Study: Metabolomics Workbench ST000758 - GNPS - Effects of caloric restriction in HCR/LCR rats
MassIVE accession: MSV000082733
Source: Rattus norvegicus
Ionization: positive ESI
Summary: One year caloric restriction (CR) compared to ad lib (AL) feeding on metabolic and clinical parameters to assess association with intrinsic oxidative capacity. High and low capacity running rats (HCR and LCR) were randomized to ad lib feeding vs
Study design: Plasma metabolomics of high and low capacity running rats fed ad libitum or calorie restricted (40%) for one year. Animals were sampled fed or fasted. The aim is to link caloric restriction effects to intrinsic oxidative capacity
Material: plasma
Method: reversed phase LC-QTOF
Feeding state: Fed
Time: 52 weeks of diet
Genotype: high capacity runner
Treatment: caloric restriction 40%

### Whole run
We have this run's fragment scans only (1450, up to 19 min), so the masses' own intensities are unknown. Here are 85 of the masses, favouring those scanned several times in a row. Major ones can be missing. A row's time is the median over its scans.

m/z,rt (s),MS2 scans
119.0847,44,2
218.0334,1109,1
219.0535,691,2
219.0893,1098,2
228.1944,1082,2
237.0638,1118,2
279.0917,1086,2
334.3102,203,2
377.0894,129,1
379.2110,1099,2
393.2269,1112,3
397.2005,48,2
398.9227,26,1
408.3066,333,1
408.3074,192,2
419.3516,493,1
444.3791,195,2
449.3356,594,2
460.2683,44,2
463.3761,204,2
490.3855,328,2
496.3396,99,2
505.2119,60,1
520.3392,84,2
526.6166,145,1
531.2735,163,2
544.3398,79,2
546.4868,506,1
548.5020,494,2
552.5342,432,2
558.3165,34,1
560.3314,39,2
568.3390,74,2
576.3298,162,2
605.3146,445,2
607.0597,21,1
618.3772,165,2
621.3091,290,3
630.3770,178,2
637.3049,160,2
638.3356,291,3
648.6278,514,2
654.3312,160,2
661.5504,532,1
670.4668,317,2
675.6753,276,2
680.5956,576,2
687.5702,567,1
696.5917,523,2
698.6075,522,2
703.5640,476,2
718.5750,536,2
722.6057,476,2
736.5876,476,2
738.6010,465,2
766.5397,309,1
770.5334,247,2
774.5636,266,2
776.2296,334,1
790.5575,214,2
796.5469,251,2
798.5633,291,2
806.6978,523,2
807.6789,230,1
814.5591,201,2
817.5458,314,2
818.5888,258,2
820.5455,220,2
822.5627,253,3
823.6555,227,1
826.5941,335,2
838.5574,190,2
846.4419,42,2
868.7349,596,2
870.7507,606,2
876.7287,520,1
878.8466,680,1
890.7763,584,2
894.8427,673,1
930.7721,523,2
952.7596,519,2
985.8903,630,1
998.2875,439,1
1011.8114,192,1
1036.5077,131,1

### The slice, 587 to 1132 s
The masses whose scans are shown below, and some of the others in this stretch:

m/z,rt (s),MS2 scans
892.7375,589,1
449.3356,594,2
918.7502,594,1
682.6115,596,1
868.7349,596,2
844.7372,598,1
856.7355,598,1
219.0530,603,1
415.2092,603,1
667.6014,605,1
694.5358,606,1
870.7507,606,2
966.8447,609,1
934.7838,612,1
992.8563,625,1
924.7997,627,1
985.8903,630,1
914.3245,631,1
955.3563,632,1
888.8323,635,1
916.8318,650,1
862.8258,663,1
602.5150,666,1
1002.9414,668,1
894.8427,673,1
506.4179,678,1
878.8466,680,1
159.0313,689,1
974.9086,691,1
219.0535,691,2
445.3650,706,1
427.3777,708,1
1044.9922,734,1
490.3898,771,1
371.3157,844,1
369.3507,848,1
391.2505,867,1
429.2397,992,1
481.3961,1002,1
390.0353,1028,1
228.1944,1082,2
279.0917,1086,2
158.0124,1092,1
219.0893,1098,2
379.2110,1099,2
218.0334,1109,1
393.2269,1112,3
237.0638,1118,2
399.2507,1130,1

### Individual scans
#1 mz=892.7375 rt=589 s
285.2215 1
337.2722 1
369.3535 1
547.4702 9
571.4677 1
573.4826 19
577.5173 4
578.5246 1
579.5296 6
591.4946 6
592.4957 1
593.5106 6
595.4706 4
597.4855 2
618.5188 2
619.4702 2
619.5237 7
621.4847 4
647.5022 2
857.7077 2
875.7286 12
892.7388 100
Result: [M+NH4]+ of TG 54:8, C57H94O6 (rule-based lipid annotation). Only the total of carbons and double bonds is known.
Fragment ions: 892.7388 = precursor; 647.5022 = C43H67O4+; 621.4847 = C41H65O4+; 619.4702 = C41H63O4+; 597.4855 = C39H65O4+; 595.4706 = C39H63O4+; 593.5106 = C37H69O5+; 577.5173 = C37H69O4+; 547.4702 = C35H63O4+; 369.3535 = C27H45+; 337.2722 = C21H37O3+; 285.2215 = C20H29O+

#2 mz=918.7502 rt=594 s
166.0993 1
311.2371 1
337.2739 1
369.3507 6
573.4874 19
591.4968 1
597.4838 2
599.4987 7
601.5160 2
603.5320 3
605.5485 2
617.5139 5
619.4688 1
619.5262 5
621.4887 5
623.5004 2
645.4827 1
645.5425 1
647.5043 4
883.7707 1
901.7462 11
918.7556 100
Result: triacylglycerol; TG 56:9; C59H96O6; [M+NH4]+.
Fragment ions: 918.7556 = precursor; 647.5043 = C43H67O4+; 645.5425 = C41H73O5+; 623.5004 = C41H67O4+; 621.4887 = C41H65O4+; 619.5262 = C39H71O5+; 617.5139 = C39H69O5+; 605.5485 = C39H73O4+; 603.5320 = C39H71O4+; 601.5160 = C39H69O4+; 591.4968 = C37H67O5+; 573.4874 = C37H65O4+; 369.3507 = C27H45+; 337.2739 = C21H37O3+; 311.2371 = C22H31O+

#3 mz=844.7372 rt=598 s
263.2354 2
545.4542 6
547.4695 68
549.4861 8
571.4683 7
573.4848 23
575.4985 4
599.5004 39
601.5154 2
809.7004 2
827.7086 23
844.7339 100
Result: Level 3: TG 50:4 | C53H94O6 | [M+NH4]+.
Fragment ions: 844.7339 = precursor; 827.7086 = C53H95O6+ (loss of NH3); 599.5004 = C39H67O4+; 573.4848 = C37H65O4+; 549.4861 = C35H65O4+; 547.4695 = C35H63O4+; 545.4542 = C35H61O4+

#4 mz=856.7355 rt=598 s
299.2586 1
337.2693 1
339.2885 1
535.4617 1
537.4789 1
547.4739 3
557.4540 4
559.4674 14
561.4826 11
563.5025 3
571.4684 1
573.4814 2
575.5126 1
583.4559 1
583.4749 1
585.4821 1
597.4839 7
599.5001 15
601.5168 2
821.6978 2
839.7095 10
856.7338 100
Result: triacylglycerol; TG 51:5; C54H94O6; [M+NH4]+. Only the total of carbons and double bonds is known.
Fragment ions: 856.7338 = precursor; 839.7095 = C54H95O6+ (loss of NH3); 821.6978 = C54H93O5+ (loss of H2O + NH3); 601.5168 = C39H69O4+; 599.5001 = C39H67O4+; 583.4749 = C38H63O4+; 563.5025 = C36H67O4+; 557.4540 = C36H61O4+; 547.4739 = C35H63O4+; 339.2885 = C21H39O3+; 299.2586 = C18H35O3+

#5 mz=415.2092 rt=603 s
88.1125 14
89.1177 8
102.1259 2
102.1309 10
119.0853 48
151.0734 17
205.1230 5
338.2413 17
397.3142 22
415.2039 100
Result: Low-mass fragments fit 119.0853 C9H11+, 88.1125 C5H14N+. No confident formula. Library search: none.

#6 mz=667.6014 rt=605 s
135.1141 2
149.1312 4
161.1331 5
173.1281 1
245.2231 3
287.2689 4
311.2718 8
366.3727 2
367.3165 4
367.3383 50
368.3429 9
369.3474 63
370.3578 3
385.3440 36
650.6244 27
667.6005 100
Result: Tentative composition C45H79O3+.

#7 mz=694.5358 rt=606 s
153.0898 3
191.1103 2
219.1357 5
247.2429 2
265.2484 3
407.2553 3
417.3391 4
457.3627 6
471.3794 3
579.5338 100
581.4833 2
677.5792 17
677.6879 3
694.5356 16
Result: Tentative composition C37H77NO8P+. A better scan would help confirm this.

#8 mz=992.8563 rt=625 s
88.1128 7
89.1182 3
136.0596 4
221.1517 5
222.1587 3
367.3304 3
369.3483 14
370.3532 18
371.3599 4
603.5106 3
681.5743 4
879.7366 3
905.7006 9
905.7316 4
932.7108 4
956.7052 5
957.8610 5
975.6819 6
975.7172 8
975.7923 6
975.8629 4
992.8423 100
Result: Low-mass fragments fit 88.1128 C5H14N+. No confident formula. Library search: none.

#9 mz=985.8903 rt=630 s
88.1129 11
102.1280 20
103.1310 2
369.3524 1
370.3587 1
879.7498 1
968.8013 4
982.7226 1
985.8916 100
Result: Tentative composition C63H118NO6+. (p = 0.79) Class: Glycerolipids. The selected precursor is its M+1 isotope peak.

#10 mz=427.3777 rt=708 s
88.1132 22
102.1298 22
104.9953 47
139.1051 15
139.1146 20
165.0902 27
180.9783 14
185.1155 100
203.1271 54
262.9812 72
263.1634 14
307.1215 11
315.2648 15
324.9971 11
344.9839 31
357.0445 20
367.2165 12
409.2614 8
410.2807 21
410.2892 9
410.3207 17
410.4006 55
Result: Tentative composition C26H51O4+.

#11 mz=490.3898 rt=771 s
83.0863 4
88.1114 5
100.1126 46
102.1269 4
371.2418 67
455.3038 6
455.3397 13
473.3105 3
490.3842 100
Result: Low-mass fragments fit 102.1269 C6H16N+, 100.1126 C6H14N+, 88.1114 C5H14N+, 83.0863 C6H11+. No confident formula. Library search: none.

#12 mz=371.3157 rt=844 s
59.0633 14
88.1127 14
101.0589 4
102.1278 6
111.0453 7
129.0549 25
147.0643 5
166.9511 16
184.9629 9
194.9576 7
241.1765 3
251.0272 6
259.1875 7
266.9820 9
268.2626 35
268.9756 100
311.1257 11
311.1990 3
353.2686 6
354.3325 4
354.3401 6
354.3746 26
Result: Low-mass fragments fit 129.0549 C6H9O3+, 102.1278 C6H16N+, 88.1127 C5H14N+. No confident formula. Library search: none.

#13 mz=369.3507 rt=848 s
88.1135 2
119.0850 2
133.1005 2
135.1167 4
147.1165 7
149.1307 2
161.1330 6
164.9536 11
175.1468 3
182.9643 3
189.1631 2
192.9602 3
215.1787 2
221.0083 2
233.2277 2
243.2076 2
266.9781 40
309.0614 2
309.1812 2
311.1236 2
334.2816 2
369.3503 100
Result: Low-mass fragments fit 161.1330 C12H17+, 147.1165 C11H15+, 135.1167 C10H15+, 133.1005 C10H13+, 119.0850 C9H11+. No confident formula. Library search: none.

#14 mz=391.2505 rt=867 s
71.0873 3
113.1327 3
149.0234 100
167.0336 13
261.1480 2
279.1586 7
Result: Tentative formulas, best first: C20H39O5S+ 0.22. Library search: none.

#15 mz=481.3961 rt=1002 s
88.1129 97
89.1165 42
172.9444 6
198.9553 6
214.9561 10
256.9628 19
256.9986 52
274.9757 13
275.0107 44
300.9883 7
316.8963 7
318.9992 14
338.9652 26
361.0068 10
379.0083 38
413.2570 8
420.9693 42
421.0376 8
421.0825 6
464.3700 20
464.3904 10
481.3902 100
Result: Mass differences fit NH3 to 464.3700. Low-mass fragments fit 88.1129 C5H14N+. No confident formula. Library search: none.

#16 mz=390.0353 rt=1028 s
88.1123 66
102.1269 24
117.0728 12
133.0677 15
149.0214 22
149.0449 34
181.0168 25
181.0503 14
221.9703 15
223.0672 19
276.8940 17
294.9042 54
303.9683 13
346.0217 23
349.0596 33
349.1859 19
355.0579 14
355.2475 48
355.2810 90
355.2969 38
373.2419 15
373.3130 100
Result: Low-mass fragments fit 102.1269 C6H16N+, 88.1123 C5H14N+. No confident formula. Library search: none.

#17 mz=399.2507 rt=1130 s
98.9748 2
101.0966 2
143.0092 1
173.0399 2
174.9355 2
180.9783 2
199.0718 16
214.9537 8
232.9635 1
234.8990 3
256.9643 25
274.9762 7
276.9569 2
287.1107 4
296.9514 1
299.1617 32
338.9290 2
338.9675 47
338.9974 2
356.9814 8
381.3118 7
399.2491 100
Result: Tentative composition C18H40O7P+. A better scan would help confirm this.

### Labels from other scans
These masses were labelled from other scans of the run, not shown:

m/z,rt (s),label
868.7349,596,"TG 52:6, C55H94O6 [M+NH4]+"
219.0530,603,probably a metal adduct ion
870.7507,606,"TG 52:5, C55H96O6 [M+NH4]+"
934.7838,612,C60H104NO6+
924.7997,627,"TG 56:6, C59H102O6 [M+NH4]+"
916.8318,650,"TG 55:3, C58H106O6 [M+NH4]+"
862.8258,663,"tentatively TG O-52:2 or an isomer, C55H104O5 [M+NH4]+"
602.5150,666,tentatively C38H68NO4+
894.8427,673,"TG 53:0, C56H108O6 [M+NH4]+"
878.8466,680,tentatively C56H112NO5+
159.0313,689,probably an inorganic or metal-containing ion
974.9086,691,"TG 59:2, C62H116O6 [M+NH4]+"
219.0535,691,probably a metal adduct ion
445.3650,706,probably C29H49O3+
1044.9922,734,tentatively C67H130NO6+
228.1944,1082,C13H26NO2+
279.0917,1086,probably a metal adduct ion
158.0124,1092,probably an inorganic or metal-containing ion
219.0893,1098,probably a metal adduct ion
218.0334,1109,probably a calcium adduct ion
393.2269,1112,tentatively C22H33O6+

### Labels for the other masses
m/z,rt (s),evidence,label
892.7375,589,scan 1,"TG 54:8, C57H94O6 [M+NH4]+"
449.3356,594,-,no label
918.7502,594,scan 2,"TG 56:9, C59H96O6 [M+NH4]+"
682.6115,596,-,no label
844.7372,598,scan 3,"TG 50:4, C53H94O6 [M+NH4]+"
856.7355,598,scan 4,"TG 51:5, C54H94O6 [M+NH4]+"
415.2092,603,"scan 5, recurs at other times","no label (perhaps background, or a peak's tail)"
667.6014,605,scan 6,tentatively C45H79O3+
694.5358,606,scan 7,tentatively C37H77NO8P+
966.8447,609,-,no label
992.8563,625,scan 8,no label
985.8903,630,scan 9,perhaps an isotope peak of C63H118NO6+
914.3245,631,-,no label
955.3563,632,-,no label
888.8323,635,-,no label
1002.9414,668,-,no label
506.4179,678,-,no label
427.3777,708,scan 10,tentatively C26H51O4+
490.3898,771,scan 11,no label
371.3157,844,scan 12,no label
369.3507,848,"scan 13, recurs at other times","no label (perhaps background, or a peak's tail)"
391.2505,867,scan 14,no label
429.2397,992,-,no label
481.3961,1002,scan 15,no label
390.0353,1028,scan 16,no label
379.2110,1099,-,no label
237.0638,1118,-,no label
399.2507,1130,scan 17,tentatively C18H40O7P+